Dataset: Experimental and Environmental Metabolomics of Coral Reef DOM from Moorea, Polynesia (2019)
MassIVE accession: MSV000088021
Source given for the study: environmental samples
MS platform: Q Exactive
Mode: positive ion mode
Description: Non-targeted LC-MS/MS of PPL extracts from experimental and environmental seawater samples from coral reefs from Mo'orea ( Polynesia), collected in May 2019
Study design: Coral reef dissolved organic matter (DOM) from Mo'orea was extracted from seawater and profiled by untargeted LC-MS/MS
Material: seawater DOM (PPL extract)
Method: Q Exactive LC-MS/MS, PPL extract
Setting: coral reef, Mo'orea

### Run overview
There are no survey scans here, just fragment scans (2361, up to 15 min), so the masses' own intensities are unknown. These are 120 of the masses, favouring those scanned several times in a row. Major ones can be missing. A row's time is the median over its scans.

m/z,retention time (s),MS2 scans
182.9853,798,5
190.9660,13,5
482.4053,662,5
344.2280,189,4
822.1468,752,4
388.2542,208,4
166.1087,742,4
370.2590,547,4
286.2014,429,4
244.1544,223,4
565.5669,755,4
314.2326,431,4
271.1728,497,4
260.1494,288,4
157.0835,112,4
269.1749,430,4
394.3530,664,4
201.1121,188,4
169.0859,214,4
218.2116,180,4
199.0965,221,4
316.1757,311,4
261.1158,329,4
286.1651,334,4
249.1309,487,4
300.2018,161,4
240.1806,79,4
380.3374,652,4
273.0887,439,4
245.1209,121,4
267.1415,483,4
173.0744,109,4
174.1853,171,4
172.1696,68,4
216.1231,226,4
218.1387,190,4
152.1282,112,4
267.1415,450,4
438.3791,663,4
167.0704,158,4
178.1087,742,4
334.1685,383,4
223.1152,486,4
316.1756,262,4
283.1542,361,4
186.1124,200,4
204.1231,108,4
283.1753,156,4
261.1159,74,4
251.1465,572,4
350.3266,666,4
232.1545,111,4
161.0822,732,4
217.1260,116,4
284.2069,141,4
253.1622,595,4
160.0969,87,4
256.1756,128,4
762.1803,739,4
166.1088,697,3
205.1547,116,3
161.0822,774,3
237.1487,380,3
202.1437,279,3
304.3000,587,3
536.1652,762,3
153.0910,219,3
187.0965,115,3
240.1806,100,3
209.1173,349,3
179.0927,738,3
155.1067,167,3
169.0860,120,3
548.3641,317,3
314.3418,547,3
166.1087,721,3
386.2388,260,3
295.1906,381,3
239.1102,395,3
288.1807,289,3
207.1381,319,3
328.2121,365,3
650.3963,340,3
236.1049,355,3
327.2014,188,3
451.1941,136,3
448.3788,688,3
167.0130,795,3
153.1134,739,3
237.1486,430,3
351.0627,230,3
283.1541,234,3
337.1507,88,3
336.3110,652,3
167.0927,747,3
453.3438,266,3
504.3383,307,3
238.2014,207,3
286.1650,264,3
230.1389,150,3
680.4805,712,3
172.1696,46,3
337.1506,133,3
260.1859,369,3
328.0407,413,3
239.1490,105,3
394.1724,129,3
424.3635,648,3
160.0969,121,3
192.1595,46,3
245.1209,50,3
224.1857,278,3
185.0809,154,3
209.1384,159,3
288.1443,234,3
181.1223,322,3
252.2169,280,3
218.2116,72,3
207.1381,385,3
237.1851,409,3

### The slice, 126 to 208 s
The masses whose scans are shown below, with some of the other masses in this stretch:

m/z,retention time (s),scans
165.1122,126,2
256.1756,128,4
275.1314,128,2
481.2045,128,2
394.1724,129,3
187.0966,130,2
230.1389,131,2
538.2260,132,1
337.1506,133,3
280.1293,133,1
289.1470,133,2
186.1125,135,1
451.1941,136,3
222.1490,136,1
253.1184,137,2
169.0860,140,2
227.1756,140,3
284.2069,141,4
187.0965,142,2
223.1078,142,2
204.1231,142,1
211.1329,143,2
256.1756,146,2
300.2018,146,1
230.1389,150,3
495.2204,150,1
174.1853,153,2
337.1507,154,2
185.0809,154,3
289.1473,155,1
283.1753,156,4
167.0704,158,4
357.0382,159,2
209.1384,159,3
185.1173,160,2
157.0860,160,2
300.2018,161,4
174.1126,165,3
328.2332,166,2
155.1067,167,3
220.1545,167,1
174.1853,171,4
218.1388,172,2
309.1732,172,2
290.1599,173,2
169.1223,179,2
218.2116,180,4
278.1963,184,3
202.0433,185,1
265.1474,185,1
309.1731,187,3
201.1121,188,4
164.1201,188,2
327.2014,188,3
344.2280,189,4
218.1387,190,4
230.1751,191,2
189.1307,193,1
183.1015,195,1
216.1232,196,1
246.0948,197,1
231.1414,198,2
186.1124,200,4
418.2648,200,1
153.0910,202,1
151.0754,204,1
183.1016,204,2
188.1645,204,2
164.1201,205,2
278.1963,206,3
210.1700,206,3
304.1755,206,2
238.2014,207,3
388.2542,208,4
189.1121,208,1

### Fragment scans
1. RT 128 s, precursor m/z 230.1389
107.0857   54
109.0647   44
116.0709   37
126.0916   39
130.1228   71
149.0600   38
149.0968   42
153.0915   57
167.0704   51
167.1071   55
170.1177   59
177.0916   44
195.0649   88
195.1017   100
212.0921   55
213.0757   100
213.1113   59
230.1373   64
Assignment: The ion is C11H20NO4+.
Peaks:
  107.0857 C8H11+
  109.0647 C7H9O+
  149.0600 C9H9O2+
  149.0968 C10H13O+
  153.0915 C9H13O2+
  167.0704 C9H11O3+
  167.1071 C10H15O2+
  170.1177 C9H16NO2+
  177.0916 C11H13O2+
  195.1017 C11H15O3+
  213.1113 C11H17O4+
  230.1373 C11H20NO4+ precursor

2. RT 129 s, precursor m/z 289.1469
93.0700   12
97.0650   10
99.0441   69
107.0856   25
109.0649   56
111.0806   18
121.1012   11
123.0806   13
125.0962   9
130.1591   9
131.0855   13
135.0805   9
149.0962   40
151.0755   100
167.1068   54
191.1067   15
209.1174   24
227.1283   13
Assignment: Tentative formulas, best first: C14H25O4S+ 0.80. Top candidate: [M+H]+ of C14H24O4S. Assuming C14H25O4S+: fragments: 227.1283 C12H19O4+, 209.1174 C12H17O3+, 191.1067 C12H15O2+, 167.1068 C10H15O2+, 151.0755 C9H11O2+, 149.0962 C10H13O+, 135.0805 C9H11O+, 131.0855 C10H11+, 125.0962 C8H13O+, 123.0806 C8H11O+, 121.1012 C9H13+, 111.0806 C7H11O+, 109.0649 C7H9O+, 107.0856 C8H11+, 99.0441 C5H7O2+, 97.0650 C6H9O+, 93.0700 C7H9+.

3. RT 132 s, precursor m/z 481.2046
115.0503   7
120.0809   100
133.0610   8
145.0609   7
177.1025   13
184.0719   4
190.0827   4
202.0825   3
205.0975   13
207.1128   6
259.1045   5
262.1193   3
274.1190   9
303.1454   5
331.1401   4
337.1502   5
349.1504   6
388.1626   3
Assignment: Likely formula C20H28N6O8 ([M+H]+, ion C20H29N6O8+).
Peaks:
  115.0503 C4H7N2O2+
  120.0809 C8H10N+
  133.0610 C4H9N2O3+
  145.0609 C5H9N2O3+
  177.1025 C10H13N2O+
  190.0827 C6H12N3O4+
  205.0975 C11H13N2O2+
  207.1128 C11H15N2O2+
  259.1045 C9H15N4O5+
  274.1190 C14H16N3O3+
  303.1454 C15H19N4O3+
  337.1502 C15H21N4O5+
  349.1504 C16H21N4O5+

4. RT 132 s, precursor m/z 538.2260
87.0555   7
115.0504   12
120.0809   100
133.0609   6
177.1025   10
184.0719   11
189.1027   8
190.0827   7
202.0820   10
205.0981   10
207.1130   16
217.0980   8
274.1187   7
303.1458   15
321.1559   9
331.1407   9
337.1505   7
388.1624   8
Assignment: Likely formula C22H31N7O9 ([M+H]+, ion C22H32N7O9+).
Candidates for C22H31N7O9 [M+H]+, with the chance of each:
  NCC(=O)NCC(=O)NC(CO)C(=O)NC(Cc1ccccc1)C(=O)NCC(=O)NCC(=O)NCC(=O)O (in silico), p=10%
  something else, p=90%
Peaks:
  87.0555 C3H7N2O+
  115.0504 C4H7N2O2+
  120.0809 C8H10N+
  133.0609 C4H9N2O3+
  177.1025 C10H13N2O+
  184.0719 C7H10N3O3+
  189.1027 C11H13N2O+
  190.0827 C6H12N3O4+
  202.0820 C7H12N3O4+
  205.0981 C11H13N2O2+
  207.1130 C11H15N2O2+
  217.0980 C12H13N2O2+
  274.1187 C14H16N3O3+
  303.1458 C15H19N4O3+
  321.1559 C15H21N4O4+
  331.1407 C16H19N4O4+
  388.1624 C18H22N5O5+

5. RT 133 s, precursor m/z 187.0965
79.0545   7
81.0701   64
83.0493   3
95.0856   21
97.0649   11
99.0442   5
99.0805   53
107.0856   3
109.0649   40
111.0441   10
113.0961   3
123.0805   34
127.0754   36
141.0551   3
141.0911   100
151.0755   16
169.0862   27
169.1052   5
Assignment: Likely formula C9H14O4 ([M+H]+, ion C9H15O4+).
Peaks:
  79.0545 C6H7+
  81.0701 C6H9+
  95.0856 C7H11+
  97.0649 C6H9O+
  99.0442 C5H7O2+
  99.0805 C6H11O+
  109.0649 C7H9O+
  111.0441 C6H7O2+
  123.0805 C8H11O+
  127.0754 C7H11O2+
  141.0911 C8H13O2+
  151.0755 C9H11O2+
  169.0862 C9H13O3+

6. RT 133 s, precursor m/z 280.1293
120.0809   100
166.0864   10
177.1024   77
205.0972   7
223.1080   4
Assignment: Likely formula C13H17N3O4 ([M+H]+, ion C13H18N3O4+).
Candidates for C13H17N3O4 [M+H]+, with the chance of each:
  Gly-Phe-Gly, NCC(=O)NC(Cc1ccccc1)C(=O)NCC(=O)O, p=16%
  Gly-Gly-Phe, NCC(=O)NCC(=O)NC(Cc1ccccc1)C(=O)O, p=7%
  Phe-Gly-Gly, NC(Cc1ccccc1)C(=O)NCC(=O)NCC(=O)O, p=6%
  something else, p=71%
Peaks:
  120.0809 C8H10N+
  166.0864 C9H12NO2+
  177.1024 C10H13N2O+
  205.0972 C11H13N2O2+

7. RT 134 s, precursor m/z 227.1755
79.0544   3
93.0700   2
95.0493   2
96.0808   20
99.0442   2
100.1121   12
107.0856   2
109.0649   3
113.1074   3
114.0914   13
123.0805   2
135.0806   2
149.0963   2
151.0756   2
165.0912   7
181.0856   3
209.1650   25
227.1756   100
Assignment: The ion is C12H23N2O2+.
Peaks:
  79.0544 C6H7+
  93.0700 C7H9+
  95.0493 C6H7O+
  96.0808 C6H10N+
  99.0442 C5H7O2+
  100.1121 C6H14N+
  107.0856 C8H11+
  109.0649 C7H9O+
  113.1074 C6H13N2+
  114.0914 C6H12NO+
  123.0805 C8H11O+
  135.0806 C9H11O+
  149.0963 C10H13O+
  209.1650 C12H21N2O+
  227.1756 C12H23N2O2+ precursor

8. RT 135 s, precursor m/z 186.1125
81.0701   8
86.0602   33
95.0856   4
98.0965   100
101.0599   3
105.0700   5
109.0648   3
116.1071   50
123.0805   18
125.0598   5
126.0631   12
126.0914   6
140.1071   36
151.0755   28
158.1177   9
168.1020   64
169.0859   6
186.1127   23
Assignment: The ion is C9H16NO3+.
Peaks:
  81.0701 C6H9+
  86.0602 C4H8NO+
  98.0965 C6H12N+
  105.0700 C8H9+
  116.1071 C6H14NO+
  123.0805 C8H11O+
  125.0598 C7H9O2+
  126.0914 C7H12NO+
  140.1071 C8H14NO+
  151.0755 C9H11O2+
  158.1177 C8H16NO2+
  168.1020 C9H14NO2+
  169.0859 C9H13O3+
  186.1127 C9H16NO3+ precursor

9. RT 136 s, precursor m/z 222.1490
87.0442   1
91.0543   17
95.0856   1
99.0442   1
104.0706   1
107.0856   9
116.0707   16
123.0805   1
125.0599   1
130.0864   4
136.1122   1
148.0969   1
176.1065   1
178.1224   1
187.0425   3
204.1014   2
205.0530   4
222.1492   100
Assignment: The ion is C13H20NO2+.
Peaks:
  87.0442 C4H7O2+
  91.0543 C7H7+
  95.0856 C7H11+
  99.0442 C5H7O2+
  104.0706 C4H10NO2+
  107.0856 C8H11+
  116.0707 C5H10NO2+
  123.0805 C8H11O+
  125.0599 C7H9O2+
  130.0864 C6H12NO2+
  136.1122 C9H14N+
  176.1065 C11H14NO+
  178.1224 C11H16NO+
  222.1492 C13H20NO2+ precursor

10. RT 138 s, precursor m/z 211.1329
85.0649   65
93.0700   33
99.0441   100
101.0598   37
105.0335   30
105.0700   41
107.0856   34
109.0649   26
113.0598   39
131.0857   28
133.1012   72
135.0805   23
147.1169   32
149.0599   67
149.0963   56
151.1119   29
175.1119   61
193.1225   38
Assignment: The ion is C12H19O3+.
Peaks:
  85.0649 C5H9O+
  93.0700 C7H9+
  99.0441 C5H7O2+
  101.0598 C5H9O2+
  105.0335 C7H5O+
  105.0700 C8H9+
  107.0856 C8H11+
  109.0649 C7H9O+
  113.0598 C6H9O2+
  131.0857 C10H11+
  133.1012 C10H13+
  135.0805 C9H11O+
  147.1169 C11H15+
  149.0599 C9H9O2+
  149.0963 C10H13O+
  151.1119 C10H15O+
  175.1119 C12H15O+
  193.1225 C12H17O2+

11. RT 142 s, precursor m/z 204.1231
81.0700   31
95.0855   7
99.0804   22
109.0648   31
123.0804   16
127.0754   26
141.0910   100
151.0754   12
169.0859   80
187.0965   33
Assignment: Level 3: related to the [M+NH4]+ ion of gamma-Octanolactone, CCCCC1CCC(=O)O1, with +CO2 (+43.9898 Da). Likely C9H14O4, observed as [M+NH4]+. Probably a carboxyl group added; the site is not known. The formula is firmer than the structure.
Peaks:
  81.0700 C6H9+
  127.0754 C7H11O2+
  141.0910 C8H13O2+
  151.0754 C9H11O2+
  169.0859 C9H13O3+
  187.0965 C9H15O4+

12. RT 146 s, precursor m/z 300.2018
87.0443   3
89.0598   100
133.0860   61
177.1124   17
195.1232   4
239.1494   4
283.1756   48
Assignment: C12H26O7, seen as [M+NH4]+; assigned to Hexaethylene glycol, OCCOCCOCCOCCOCCOCCO. Likely class: Organooxygen compounds.
Candidates for C12H26O7 [M+NH4]+, with the chance of each:
  Hexaethylene glycol, OCCOCCOCCOCCOCCOCCO, p=95%
  something else, p=5%
Peaks:
  89.0598 C4H9O2+
  133.0860 C6H13O3+
  283.1756 C12H27O7+

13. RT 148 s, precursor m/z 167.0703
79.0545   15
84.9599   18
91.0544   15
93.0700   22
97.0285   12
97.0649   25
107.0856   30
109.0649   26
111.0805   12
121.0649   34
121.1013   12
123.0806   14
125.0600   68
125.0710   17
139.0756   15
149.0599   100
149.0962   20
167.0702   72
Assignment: The ion is C9H11O3+.
Peaks:
  79.0545 C6H7+
  91.0544 C7H7+
  93.0700 C7H9+
  97.0285 C5H5O2+
  97.0649 C6H9O+
  109.0649 C7H9O+
  111.0805 C7H11O+
  121.0649 C8H9O+
  123.0806 C8H11O+
  125.0600 C7H9O2+
  139.0756 C8H11O2+
  149.0599 C9H9O2+
  167.0702 C9H11O3+ precursor

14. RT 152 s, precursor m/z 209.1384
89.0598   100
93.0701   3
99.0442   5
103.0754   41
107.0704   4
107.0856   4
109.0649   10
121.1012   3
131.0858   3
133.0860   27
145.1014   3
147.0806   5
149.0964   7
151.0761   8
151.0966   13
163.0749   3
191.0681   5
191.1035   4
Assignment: Likely formula C9H20O5 ([M+H]+, ion C9H21O5+). Likely class: Organooxygen compounds.
Peaks:
  89.0598 C4H9O2+
  99.0442 C5H7O2+
  103.0754 C5H11O2+
  107.0704 C4H11O3+
  109.0649 C7H9O+
  133.0860 C6H13O3+
  151.0966 C6H15O4+

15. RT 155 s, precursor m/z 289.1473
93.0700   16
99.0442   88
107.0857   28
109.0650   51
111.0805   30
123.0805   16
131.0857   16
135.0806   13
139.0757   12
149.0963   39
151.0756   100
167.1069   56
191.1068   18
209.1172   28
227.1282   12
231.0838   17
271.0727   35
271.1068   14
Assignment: Tentative formulas, best first: C14H25O4S+ 0.79. Top candidate: [M+H]+ of C14H24O4S. Assuming C14H25O4S+: fragment formulas: 227.1282 C12H19O4+, 209.1172 C12H17O3+, 191.1068 C12H15O2+, 167.1069 C10H15O2+, 151.0756 C9H11O2+, 149.0963 C10H13O+, 139.0757 C8H11O2+, 135.0806 C9H11O+, 131.0857 C10H11+, 123.0805 C8H11O+, 111.0805 C7H11O+, 109.0650 C7H9O+, 107.0857 C8H11+, 99.0442 C5H7O2+, 93.0700 C7H9+.

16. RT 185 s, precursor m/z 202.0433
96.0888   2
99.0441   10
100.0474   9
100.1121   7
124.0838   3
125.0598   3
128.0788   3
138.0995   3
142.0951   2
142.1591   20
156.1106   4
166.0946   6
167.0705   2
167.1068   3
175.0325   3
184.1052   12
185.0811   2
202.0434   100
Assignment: Precursor loses HCN to 175.0325.

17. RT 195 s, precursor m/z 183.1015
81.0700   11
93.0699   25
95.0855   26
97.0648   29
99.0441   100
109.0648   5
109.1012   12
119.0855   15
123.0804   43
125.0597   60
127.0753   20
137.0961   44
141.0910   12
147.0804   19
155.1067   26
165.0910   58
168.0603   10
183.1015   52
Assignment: The ion is C10H15O3+.
Peaks:
  81.0700 C6H9+
  93.0699 C7H9+
  95.0855 C7H11+
  97.0648 C6H9O+
  99.0441 C5H7O2+
  109.0648 C7H9O+
  109.1012 C8H13+
  119.0855 C9H11+
  123.0804 C8H11O+
  125.0597 C7H9O2+
  127.0753 C7H11O2+
  137.0961 C9H13O+
  141.0910 C8H13O2+
  147.0804 C10H11O+
  155.1067 C9H15O2+
  165.0910 C10H13O2+
  183.1015 C10H15O3+ precursor

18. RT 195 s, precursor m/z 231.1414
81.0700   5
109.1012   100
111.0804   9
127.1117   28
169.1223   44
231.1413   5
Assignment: The ion is C12H23O2S+.
Peaks:
  81.0700 C6H9+
  109.1012 C8H13+
  111.0804 C7H11O+
  127.1117 C8H15O+
  169.1223 C10H17O2+
  231.1413 C12H23O2S+ precursor

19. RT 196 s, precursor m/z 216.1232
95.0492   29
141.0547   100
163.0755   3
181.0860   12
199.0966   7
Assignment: Likely formula C10H14O4 ([M+NH4]+, ion C10H18NO4+).
Peaks:
  95.0492 C6H7O+
  141.0547 C7H9O3+
  181.0860 C10H13O3+
  199.0966 C10H15O4+

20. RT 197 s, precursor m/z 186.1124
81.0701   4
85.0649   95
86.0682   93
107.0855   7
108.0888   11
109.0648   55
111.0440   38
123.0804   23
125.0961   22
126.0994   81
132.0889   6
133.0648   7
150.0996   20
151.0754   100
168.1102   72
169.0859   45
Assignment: Likely formula C9H12O3 ([M+NH4]+, ion C9H16NO3+).
Peaks:
  81.0701 C6H9+
  85.0649 C5H9O+
  107.0855 C8H11+
  109.0648 C7H9O+
  111.0440 C6H7O2+
  123.0804 C8H11O+
  125.0961 C8H13O+
  133.0648 C9H9O+
  151.0754 C9H11O2+
  169.0859 C9H13O3+

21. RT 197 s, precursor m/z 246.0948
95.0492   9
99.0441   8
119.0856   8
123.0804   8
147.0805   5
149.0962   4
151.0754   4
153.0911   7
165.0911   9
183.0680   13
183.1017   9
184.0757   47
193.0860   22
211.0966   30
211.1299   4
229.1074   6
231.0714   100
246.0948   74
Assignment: Tentative formulas, best first: C14H16NOS+ 0.60. Assuming C14H16NOS+: assigned ions: 184.0757 C12H10NO+, 147.0805 C10H11O+, 123.0804 C8H11O+, 119.0856 C9H11+, 95.0492 C6H7O+.

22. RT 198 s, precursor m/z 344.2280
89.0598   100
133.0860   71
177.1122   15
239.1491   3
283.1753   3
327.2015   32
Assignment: C14H30O8, seen as [M+NH4]+; assigned to heptaethylene glycol, OCCOCCOCCOCCOCCOCCOCCO. Likely class: Organooxygen compounds.
Candidates for C14H30O8 [M+NH4]+, with the chance of each:
  heptaethylene glycol, OCCOCCOCCOCCOCCOCCOCCO, p=96%
  something else, p=4%
Peaks:
  89.0598 C4H9O2+
  133.0860 C6H13O3+
  177.1122 C8H17O4+
  327.2015 C14H31O8+

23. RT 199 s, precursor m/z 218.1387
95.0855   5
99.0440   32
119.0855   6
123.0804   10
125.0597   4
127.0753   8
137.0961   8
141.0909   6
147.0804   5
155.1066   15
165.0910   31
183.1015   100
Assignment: Likely formula C10H16O4 ([M+NH4]+, ion C10H20NO4+).
Candidates for C10H16O4 [M+NH4]+, with the chance of each:
  6,9-dioxo-decanoic acid, CC(=O)CCC(=O)CCCCC(=O)O, p=22%
  something else, p=78%
Peaks:
  95.0855 C7H11+
  99.0440 C5H7O2+
  119.0855 C9H11+
  123.0804 C8H11O+
  125.0597 C7H9O2+
  127.0753 C7H11O2+
  137.0961 C9H13O+
  141.0909 C8H13O2+
  147.0804 C10H11O+
  155.1066 C9H15O2+
  165.0910 C10H13O2+
  183.1015 C10H15O3+

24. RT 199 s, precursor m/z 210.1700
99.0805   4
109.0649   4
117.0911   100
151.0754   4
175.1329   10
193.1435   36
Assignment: Likely formula C9H20O4 ([M+NH4]+, ion C9H24NO4+).
Candidates for C9H20O4 [M+NH4]+, with the chance of each:
  1-[2-(2-hydroxypropoxy)propoxy]propan-2-ol, CC(O)COCC(C)OCC(C)O, p=12%
  3-[3-(3-hydroxypropoxy)propoxy]propan-1-ol, OCCCOCCCOCCCO, p=8%
  something else, p=80%
Peaks:
  109.0649 C7H9O+
  117.0911 C6H13O2+
  175.1329 C9H19O3+
  193.1435 C9H21O4+

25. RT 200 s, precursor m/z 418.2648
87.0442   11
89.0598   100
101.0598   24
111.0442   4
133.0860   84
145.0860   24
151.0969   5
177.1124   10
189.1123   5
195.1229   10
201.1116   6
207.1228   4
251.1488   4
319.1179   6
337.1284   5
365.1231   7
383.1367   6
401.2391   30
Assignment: Likely formula C17H36O10 ([M+NH4]+, ion C17H40NO10+).
Peaks:
  87.0442 C4H7O2+
  89.0598 C4H9O2+
  101.0598 C5H9O2+
  111.0442 C6H7O2+
  133.0860 C6H13O3+
  145.0860 C7H13O3+
  151.0969 C6H15O4+
  177.1124 C8H17O4+
  189.1123 C9H17O4+
  195.1229 C8H19O5+
  201.1116 C10H17O4+
  207.1228 C9H19O5+
  401.2391 C17H37O10+

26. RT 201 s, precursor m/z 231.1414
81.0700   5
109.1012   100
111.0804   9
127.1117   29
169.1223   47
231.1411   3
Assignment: The ion is C12H23O2S+.
Peaks:
  81.0700 C6H9+
  109.1012 C8H13+
  111.0804 C7H11O+
  127.1117 C8H15O+
  169.1223 C10H17O2+
  231.1411 C12H23O2S+ precursor

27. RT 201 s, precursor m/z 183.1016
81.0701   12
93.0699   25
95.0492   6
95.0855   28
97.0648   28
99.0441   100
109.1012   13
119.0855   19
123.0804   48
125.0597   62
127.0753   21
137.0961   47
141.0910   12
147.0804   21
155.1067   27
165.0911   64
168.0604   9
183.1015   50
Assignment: The ion is C10H15O3+.
Peaks:
  81.0701 C6H9+
  93.0699 C7H9+
  95.0492 C6H7O+
  95.0855 C7H11+
  97.0648 C6H9O+
  99.0441 C5H7O2+
  109.1012 C8H13+
  119.0855 C9H11+
  123.0804 C8H11O+
  125.0597 C7H9O2+
  127.0753 C7H11O2+
  137.0961 C9H13O+
  141.0910 C8H13O2+
  147.0804 C10H11O+
  155.1067 C9H15O2+
  165.0911 C10H13O2+
  183.1015 C10H15O3+ precursor

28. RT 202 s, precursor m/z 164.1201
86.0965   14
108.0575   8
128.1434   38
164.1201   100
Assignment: Likely formula C8H18ClN ([M+H]+, ion C8H19ClN+).
Candidates for C8H18ClN [M+H]+, with the chance of each:
  N-butyl-3-chlorobutan-1-amine, CCCCNCCC(C)Cl, p=14%
  N-butyl-2-chlorobutan-1-amine, CCCCNCC(Cl)CC, p=4%
  something else, p=82%
Peaks:
  86.0965 C5H12N+
  108.0575 C4H11ClN+
  128.1434 C8H18N+
  164.1201 C8H19ClN+ precursor

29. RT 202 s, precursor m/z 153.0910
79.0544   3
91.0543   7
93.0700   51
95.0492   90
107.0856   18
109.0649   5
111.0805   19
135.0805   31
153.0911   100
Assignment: The ion is C9H13O2+.
Peaks:
  91.0543 C7H7+
  93.0700 C7H9+
  95.0492 C6H7O+
  107.0856 C8H11+
  109.0649 C7H9O+
  111.0805 C7H11O+
  135.0805 C9H11O+
  153.0911 C9H13O2+ precursor

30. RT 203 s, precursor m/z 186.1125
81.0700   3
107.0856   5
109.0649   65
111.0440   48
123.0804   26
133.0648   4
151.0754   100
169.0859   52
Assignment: The ion is C9H16NO3+.
Peaks:
  107.0856 C8H11+
  109.0649 C7H9O+
  111.0440 C6H7O2+
  123.0804 C8H11O+
  133.0648 C9H9O+
  151.0754 C9H11O2+
  169.0859 C9H13O3+

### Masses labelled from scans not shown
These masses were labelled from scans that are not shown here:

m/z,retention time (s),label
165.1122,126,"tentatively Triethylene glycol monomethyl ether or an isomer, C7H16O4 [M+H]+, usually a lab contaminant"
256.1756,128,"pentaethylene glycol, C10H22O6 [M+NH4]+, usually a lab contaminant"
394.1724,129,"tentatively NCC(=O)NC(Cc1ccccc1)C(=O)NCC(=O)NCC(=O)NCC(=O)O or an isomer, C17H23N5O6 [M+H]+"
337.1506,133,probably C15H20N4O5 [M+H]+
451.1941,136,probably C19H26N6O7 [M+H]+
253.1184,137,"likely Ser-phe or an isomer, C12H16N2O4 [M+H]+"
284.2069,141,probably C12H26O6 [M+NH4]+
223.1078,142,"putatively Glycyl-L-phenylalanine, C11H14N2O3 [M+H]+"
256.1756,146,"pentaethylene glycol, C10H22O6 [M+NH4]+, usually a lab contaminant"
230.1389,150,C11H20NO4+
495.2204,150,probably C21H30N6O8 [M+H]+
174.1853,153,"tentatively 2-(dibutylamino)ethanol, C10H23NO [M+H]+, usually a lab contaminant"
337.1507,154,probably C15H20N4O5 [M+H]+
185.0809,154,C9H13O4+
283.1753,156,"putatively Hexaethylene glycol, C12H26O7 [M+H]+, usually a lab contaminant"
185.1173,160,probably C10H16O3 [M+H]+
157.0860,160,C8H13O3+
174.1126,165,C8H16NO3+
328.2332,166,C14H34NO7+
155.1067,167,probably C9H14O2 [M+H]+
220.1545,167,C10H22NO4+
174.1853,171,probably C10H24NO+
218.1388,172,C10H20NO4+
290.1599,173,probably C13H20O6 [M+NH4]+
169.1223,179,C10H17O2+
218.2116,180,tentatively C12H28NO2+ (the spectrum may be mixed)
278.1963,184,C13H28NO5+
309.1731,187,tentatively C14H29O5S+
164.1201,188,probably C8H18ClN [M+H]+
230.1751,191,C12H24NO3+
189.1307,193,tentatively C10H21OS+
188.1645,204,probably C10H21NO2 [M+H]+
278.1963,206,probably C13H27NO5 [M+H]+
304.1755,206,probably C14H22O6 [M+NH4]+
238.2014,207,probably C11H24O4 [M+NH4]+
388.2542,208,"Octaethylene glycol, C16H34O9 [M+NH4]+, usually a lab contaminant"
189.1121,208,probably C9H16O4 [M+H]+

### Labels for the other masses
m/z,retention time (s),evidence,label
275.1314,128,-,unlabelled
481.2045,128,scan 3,probably C20H28N6O8 [M+H]+
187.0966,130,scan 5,probably C9H14O4 [M+H]+
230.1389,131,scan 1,C11H20NO4+
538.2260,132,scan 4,probably C22H31N7O9 [M+H]+
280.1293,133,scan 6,probably C13H17N3O4 [M+H]+
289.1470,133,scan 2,unlabelled
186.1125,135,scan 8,C9H16NO3+
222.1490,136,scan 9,C13H20NO2+
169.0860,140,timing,probably [M+H-H2O]+ of the molecule that gives 204.1231 (C9H14O4)
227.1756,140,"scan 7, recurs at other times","C12H23N2O2+ (perhaps background, or a peak's tail)"
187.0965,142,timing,probably [M+H]+ of the molecule that gives 204.1231 (C9H14O4)
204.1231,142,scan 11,probably C9H14O4 [M+NH4]+
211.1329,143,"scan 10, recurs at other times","C12H19O3+ (perhaps background, or a peak's tail)"
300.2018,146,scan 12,"Hexaethylene glycol, C12H26O7 [M+NH4]+, usually a lab contaminant"
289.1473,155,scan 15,unlabelled
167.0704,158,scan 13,C9H11O3+
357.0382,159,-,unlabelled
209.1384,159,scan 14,probably C9H20O5 [M+H]+
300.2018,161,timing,"probably [M+NH4]+ of the molecule that gives 283.1753 (putatively Hexaethylene glycol), usually a lab contaminant"
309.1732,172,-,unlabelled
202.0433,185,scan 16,unlabelled
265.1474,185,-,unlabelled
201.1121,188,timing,probably [M+H]+ of the molecule that gives 218.1387 (C10H16O4)
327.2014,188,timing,"probably [M+H]+ of the molecule that gives 344.2280 (heptaethylene glycol), usually a lab contaminant"
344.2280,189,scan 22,"heptaethylene glycol, C14H30O8 [M+NH4]+, usually a lab contaminant"
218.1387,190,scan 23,probably C10H16O4 [M+NH4]+
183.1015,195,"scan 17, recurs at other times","C10H15O3+ (perhaps background, or a peak's tail)"
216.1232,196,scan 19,probably C10H14O4 [M+NH4]+
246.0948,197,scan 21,unlabelled
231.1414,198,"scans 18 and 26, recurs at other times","C12H23O2S+ (perhaps background, or a peak's tail)"
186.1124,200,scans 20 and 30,probably C9H12O3 [M+NH4]+
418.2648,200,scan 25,"probably C17H36O10 [M+NH4]+, in a PEG-type series, so probably a contaminant"
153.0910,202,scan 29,C9H13O2+
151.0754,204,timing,probably [M+H-H2O]+ of the molecule that gives 186.1124 (C9H12O3)
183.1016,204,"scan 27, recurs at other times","C10H15O3+ (perhaps background, or a peak's tail)"
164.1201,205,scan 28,probably C8H18ClN [M+H]+
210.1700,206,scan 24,probably C9H20O4 [M+NH4]+

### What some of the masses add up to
- At 142 s, 3 masses probably come from one molecule, C9H14O4: 204.1231 [M+NH4]+, 187.0965 [M+H]+ and 169.0860 [M+H-H2O]+.
- At 156 s, 2 masses probably come from one molecule, putatively Hexaethylene glycol (C12H26O7), usually a lab contaminant: 283.1753 [M+H]+ and 300.2018 [M+NH4]+.
- At 189 s, 2 masses probably come from one molecule, heptaethylene glycol (C14H30O8), usually a lab contaminant: 344.2280 [M+NH4]+ and 327.2014 [M+H]+.
- At 190 s, 2 masses probably come from one molecule, C10H16O4: 218.1387 [M+NH4]+ and 201.1121 [M+H]+.
- At 200 s, 2 masses probably come from one molecule, C9H12O3: 186.1124 [M+NH4]+ and 151.0754 [M+H-H2O]+.